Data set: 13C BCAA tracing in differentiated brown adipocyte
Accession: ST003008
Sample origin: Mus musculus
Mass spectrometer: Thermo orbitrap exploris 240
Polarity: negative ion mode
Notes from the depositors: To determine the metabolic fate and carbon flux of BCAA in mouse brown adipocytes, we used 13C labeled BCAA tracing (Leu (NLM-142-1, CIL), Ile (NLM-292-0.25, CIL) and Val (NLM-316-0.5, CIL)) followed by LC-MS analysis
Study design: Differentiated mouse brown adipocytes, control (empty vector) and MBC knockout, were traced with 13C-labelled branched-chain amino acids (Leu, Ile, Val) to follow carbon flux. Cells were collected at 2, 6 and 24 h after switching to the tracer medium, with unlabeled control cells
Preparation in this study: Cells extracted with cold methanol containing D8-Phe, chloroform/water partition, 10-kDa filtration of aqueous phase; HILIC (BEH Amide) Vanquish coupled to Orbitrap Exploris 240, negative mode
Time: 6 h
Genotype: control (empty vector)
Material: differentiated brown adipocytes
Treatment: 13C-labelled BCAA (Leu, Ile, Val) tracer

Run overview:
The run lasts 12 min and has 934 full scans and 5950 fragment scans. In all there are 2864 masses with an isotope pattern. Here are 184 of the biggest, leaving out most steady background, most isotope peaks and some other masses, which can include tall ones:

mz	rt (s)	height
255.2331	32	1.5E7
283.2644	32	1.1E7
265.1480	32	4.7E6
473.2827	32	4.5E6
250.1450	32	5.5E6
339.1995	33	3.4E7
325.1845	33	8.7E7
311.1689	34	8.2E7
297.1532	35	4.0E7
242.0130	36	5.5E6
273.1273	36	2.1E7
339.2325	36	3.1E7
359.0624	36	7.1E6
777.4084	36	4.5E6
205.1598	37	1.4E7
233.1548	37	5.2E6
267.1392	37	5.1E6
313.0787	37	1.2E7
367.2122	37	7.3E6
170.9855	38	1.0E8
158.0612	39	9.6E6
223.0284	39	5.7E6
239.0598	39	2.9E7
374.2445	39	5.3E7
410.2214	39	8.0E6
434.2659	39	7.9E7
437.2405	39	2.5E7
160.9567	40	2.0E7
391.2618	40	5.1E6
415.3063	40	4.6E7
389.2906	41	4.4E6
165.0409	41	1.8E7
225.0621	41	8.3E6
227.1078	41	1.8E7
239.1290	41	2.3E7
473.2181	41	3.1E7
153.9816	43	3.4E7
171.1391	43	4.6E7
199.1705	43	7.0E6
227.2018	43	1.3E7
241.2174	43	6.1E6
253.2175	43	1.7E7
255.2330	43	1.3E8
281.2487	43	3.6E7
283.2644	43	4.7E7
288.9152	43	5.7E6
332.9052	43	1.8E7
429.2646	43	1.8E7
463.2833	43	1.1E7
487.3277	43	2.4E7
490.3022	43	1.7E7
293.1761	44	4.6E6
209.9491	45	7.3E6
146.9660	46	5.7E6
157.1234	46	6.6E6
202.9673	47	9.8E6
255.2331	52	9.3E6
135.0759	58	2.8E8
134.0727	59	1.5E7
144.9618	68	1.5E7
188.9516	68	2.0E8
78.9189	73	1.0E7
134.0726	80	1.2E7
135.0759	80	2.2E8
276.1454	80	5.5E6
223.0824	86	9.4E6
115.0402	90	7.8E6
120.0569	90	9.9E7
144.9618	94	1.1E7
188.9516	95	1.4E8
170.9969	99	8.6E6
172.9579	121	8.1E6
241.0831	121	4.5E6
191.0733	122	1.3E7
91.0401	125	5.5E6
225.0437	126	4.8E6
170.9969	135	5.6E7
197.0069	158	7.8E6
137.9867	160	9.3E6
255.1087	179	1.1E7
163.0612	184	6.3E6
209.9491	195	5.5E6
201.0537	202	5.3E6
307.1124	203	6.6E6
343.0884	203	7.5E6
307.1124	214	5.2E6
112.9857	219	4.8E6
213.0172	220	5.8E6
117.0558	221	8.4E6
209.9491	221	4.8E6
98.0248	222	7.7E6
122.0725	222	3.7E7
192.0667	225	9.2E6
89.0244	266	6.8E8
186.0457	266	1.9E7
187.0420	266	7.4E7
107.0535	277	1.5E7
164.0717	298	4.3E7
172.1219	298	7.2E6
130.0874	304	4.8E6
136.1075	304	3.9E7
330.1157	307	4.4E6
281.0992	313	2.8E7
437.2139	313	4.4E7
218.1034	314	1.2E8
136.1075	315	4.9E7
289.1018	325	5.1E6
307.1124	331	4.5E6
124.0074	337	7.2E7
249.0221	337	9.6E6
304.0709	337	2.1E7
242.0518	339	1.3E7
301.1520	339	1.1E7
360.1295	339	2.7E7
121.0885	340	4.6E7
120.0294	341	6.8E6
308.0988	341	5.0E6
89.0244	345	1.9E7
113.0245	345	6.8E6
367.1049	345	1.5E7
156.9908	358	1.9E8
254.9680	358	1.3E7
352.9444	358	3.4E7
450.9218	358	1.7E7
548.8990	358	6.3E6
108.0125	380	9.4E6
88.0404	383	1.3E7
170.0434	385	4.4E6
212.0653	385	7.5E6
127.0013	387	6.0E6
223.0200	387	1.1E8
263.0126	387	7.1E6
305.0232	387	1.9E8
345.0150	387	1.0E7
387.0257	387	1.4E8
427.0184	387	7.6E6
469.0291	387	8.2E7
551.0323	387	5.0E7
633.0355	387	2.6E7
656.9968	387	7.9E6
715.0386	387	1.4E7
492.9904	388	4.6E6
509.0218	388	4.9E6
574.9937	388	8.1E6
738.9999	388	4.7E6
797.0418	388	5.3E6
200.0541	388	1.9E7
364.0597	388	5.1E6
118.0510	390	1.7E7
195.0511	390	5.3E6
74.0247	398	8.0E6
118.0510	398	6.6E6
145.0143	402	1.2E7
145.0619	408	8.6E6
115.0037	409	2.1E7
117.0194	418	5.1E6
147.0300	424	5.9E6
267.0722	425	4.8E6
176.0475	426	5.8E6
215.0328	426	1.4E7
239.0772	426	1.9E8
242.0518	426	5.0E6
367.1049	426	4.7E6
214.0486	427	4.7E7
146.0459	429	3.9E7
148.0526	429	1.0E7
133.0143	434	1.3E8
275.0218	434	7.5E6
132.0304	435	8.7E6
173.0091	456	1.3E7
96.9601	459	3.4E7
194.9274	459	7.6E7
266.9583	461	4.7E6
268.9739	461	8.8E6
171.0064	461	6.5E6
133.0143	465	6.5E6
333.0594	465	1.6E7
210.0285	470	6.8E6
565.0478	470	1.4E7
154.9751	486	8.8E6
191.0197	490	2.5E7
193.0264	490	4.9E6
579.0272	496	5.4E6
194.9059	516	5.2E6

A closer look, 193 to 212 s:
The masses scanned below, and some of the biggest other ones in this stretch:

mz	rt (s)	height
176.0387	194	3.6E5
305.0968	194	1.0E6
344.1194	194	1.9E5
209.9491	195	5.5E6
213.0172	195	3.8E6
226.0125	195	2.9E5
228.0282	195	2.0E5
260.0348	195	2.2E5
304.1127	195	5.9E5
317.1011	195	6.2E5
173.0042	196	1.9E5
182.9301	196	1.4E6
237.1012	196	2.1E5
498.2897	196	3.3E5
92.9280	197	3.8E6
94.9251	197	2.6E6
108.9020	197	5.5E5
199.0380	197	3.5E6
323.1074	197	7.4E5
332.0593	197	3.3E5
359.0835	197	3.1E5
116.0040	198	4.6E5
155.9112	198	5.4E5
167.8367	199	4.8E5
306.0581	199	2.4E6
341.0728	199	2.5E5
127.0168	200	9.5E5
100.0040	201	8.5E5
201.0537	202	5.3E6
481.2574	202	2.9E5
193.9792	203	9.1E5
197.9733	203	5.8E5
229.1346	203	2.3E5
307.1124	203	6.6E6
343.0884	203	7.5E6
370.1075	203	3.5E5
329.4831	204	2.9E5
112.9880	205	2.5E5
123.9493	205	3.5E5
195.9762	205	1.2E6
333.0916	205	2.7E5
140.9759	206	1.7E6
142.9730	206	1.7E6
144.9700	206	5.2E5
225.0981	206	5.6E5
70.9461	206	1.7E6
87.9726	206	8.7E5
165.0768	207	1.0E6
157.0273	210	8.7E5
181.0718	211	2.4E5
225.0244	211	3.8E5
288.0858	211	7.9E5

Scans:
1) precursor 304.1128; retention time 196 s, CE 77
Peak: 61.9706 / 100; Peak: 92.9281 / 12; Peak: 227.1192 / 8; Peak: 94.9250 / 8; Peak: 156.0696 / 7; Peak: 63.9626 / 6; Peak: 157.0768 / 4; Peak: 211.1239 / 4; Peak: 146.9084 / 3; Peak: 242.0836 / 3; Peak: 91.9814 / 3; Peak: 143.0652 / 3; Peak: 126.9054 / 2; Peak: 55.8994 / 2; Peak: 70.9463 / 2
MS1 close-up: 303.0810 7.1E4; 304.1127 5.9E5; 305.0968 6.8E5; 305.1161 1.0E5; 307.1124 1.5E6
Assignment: Peaks explained: 227.1192 C14H15N2O-, 211.1239 C14H15N2-, 157.0768 C10H9N2-. C15H18N3O2S-; most likely C15H19N3O2S as [M-H]-. No structure assigned.

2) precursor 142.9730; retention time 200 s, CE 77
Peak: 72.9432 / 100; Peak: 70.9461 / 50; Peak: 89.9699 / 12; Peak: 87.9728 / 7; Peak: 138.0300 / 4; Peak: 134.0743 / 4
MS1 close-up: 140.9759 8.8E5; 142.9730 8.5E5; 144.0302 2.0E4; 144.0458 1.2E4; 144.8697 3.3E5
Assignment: Reads as inorganic or metal-containing ion.

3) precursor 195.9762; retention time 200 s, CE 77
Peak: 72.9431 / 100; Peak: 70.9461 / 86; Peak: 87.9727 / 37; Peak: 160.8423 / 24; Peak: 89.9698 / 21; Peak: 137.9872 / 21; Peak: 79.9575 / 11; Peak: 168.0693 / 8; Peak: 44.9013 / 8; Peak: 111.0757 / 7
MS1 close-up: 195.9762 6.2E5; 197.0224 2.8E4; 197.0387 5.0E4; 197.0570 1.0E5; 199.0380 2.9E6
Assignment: Reads as inorganic or metal-containing ion.

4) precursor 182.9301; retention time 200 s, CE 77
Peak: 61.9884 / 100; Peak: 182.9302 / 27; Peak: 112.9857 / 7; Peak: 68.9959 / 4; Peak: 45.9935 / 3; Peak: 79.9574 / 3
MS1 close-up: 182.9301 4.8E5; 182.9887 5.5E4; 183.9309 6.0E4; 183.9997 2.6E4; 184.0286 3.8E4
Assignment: Reads as inorganic or metal-containing ion.

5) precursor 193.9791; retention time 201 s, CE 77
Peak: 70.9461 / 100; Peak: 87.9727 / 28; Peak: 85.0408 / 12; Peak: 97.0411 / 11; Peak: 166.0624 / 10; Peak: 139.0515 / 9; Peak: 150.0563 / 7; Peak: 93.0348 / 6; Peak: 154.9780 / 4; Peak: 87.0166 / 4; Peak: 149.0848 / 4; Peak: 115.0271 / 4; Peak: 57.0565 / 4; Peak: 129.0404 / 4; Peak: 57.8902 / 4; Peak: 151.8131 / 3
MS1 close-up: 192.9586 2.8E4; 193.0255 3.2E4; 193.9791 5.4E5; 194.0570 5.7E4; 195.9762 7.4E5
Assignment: Not annotated.

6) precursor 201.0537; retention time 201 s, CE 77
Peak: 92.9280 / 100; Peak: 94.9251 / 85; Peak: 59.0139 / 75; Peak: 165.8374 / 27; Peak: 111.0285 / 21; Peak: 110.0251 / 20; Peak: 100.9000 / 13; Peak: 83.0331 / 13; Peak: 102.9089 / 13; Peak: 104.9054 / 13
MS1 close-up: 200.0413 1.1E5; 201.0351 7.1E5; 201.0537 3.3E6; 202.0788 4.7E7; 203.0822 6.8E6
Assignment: Ion formula probably C6H14ClO5-. This ion alone may not settle the call. Some main peaks are unassigned, so the spectrum may be mixed.

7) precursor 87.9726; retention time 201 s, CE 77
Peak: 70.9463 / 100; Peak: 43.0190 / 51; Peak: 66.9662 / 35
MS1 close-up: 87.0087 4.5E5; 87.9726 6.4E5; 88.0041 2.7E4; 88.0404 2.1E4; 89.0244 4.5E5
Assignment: Reads as inorganic or metal-containing ion. This scan alone may not settle the call.

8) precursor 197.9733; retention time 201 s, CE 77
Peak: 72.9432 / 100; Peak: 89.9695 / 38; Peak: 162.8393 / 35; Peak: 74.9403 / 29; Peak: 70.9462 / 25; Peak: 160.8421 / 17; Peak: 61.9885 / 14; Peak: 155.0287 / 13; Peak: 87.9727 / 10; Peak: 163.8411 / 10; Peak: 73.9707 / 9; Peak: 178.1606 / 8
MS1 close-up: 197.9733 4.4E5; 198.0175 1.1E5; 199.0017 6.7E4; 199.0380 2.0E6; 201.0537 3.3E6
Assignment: Reads as inorganic or metal-containing ion.

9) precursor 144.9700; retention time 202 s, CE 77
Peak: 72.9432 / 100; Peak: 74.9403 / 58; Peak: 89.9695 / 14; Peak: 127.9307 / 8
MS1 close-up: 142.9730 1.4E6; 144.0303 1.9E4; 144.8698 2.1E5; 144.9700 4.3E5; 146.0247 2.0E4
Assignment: Reads as inorganic or metal-containing ion.

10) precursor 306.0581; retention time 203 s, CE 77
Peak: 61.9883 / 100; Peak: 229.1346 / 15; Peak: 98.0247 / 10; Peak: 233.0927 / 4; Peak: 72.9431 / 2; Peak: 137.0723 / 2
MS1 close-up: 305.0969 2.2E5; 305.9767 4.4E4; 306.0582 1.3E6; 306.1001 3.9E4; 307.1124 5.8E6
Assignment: The ion is best explained as C9H12N3O9-.

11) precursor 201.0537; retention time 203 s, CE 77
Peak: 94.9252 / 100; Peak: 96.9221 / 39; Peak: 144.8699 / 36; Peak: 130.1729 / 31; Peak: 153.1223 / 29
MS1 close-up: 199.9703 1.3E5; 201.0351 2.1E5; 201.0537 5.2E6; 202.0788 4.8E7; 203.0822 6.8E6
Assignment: Ion formula probably C6H14ClO5-. This ion alone may not settle the call. Some main peaks are unassigned, so the spectrum may be mixed.

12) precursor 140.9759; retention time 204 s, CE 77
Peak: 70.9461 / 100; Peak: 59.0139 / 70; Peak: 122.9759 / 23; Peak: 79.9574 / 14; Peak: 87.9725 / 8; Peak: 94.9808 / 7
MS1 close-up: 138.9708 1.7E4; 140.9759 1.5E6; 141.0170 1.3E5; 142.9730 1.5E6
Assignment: Reads as inorganic or metal-containing ion.

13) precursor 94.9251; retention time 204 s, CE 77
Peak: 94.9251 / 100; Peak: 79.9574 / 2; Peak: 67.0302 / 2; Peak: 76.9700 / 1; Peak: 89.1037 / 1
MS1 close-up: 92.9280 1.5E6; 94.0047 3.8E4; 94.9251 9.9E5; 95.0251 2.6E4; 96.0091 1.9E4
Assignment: Reads as inorganic or metal-containing ion. This scan alone may not settle the call.

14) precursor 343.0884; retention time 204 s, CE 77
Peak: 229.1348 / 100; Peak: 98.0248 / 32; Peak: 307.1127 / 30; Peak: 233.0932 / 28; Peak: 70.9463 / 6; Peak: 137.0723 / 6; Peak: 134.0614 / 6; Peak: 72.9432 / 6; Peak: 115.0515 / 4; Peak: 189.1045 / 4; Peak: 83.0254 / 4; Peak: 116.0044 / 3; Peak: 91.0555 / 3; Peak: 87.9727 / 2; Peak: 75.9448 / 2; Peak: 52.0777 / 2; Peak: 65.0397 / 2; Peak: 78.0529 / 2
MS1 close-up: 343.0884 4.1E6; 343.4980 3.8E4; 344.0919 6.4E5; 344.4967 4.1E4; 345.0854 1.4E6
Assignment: [M+Cl]- of C15H20N2O3S, probably benzylpenilloic acid, CC1(C)SC(CNC(=O)Cc2ccccc2)NC1C(=O)O. This ion alone may not settle the call.

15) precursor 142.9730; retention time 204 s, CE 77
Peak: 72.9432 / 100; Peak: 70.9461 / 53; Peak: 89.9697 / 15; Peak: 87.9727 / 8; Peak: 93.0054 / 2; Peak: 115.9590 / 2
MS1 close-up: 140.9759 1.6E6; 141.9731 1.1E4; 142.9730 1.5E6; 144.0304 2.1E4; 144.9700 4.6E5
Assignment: Reads as inorganic or metal-containing ion.

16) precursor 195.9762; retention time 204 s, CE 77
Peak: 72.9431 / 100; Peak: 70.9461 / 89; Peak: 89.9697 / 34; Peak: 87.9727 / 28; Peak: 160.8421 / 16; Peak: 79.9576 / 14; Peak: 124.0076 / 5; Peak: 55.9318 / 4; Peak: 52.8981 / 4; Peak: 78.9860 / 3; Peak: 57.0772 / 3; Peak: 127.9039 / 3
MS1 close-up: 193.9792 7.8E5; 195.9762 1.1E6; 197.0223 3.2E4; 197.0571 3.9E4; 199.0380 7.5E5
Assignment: Reads as inorganic or metal-containing ion.

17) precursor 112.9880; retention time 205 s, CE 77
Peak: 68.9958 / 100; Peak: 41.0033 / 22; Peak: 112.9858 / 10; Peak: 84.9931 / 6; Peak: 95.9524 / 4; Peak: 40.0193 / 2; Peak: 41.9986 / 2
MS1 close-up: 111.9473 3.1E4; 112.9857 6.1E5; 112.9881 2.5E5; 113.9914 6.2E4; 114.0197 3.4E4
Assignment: C4HO4-; most likely C4H2O4 as [M-H]-. No structure assigned.

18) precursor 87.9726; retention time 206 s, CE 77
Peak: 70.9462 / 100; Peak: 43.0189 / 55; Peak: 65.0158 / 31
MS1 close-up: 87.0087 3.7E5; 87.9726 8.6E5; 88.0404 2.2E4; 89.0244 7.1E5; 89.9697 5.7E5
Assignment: Reads as inorganic or metal-containing ion. This scan alone may not settle the call.

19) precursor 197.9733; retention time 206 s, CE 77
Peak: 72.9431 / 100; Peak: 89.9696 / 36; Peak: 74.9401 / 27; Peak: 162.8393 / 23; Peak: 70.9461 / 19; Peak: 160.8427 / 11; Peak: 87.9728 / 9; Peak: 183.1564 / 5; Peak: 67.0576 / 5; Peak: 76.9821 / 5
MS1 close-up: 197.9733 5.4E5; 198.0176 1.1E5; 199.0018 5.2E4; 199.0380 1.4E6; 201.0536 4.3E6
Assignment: Reads as inorganic or metal-containing ion.

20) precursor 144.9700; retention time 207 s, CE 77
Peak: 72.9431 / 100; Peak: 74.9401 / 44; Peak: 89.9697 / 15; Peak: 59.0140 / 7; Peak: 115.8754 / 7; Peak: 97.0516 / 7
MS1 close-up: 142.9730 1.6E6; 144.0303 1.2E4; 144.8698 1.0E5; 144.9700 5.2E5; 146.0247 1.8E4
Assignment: Reads as inorganic or metal-containing ion.

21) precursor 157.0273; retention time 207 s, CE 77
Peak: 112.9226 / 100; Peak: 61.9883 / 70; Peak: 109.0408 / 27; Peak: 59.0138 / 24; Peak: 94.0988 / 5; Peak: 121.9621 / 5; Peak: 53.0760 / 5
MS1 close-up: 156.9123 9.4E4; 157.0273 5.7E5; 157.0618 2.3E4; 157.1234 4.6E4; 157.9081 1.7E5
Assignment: Reads as inorganic or metal-containing ion. This scan alone may not settle the call.

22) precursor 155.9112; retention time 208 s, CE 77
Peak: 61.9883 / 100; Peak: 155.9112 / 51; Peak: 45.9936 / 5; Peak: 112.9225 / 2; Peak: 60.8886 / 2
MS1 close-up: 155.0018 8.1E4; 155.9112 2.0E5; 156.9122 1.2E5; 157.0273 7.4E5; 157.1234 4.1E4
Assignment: Reads as inorganic or metal-containing ion. This scan alone may not settle the call.

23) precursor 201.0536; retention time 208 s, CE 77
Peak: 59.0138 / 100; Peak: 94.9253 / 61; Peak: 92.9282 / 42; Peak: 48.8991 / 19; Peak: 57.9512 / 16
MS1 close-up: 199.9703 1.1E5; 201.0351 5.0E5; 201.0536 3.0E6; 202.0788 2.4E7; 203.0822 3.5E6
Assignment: Ion formula probably C6H14ClO5-. This ion alone may not settle the call. Some main peaks are unassigned, so the spectrum may be mixed.

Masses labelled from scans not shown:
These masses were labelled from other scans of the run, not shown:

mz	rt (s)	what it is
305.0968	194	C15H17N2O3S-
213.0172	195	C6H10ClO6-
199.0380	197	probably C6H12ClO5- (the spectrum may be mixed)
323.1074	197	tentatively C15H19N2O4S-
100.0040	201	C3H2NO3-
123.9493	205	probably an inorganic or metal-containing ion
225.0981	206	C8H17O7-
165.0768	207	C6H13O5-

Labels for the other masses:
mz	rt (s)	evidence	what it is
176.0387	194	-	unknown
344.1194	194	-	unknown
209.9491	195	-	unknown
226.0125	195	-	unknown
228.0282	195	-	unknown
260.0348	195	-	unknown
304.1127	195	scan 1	probably C15H19N3O2S [M-H]-
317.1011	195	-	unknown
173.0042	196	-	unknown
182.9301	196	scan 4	probably an inorganic or metal-containing ion
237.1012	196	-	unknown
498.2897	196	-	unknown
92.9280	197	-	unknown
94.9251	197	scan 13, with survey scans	probably an isotope peak of 92.9280
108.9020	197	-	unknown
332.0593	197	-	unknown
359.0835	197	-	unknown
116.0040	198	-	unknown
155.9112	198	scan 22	probably an inorganic or metal-containing ion
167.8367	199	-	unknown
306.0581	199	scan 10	C9H12N3O9-
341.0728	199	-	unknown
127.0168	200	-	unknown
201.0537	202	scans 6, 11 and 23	tentatively C6H14ClO5- (the spectrum may be mixed)
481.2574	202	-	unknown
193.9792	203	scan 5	unknown
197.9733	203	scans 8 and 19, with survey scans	probably an isotope peak of 195.9762
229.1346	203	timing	probably an in-source fragment of the molecule that gives 343.0884 (likely benzylpenilloic acid)
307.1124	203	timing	probably [M-H]- of the molecule that gives 343.0884 (likely benzylpenilloic acid)
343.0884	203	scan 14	likely benzylpenilloic acid, C15H20N2O3S [M+Cl]-
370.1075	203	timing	probably [M+NO3]- of the molecule that gives 343.0884 (likely benzylpenilloic acid)
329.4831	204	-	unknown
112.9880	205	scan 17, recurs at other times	probably C4H2O4 [M-H]- (perhaps background, or a peak's tail)
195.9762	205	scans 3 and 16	probably an inorganic or metal-containing ion
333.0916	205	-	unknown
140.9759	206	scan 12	probably an inorganic or metal-containing ion
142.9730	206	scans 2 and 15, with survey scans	probably an isotope peak of 140.9759
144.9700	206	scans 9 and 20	probably an inorganic or metal-containing ion
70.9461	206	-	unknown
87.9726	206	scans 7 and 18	probably an inorganic or metal-containing ion
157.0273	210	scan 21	probably an inorganic or metal-containing ion
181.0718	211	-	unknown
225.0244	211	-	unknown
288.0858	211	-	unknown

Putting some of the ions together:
- At 203 s, 4 masses probably come from one molecule, likely benzylpenilloic acid (C15H20N2O3S): 343.0884 [M+Cl]-, 307.1124 [M-H]-, 370.1075 [M+NO3]- and 229.1346 fragment.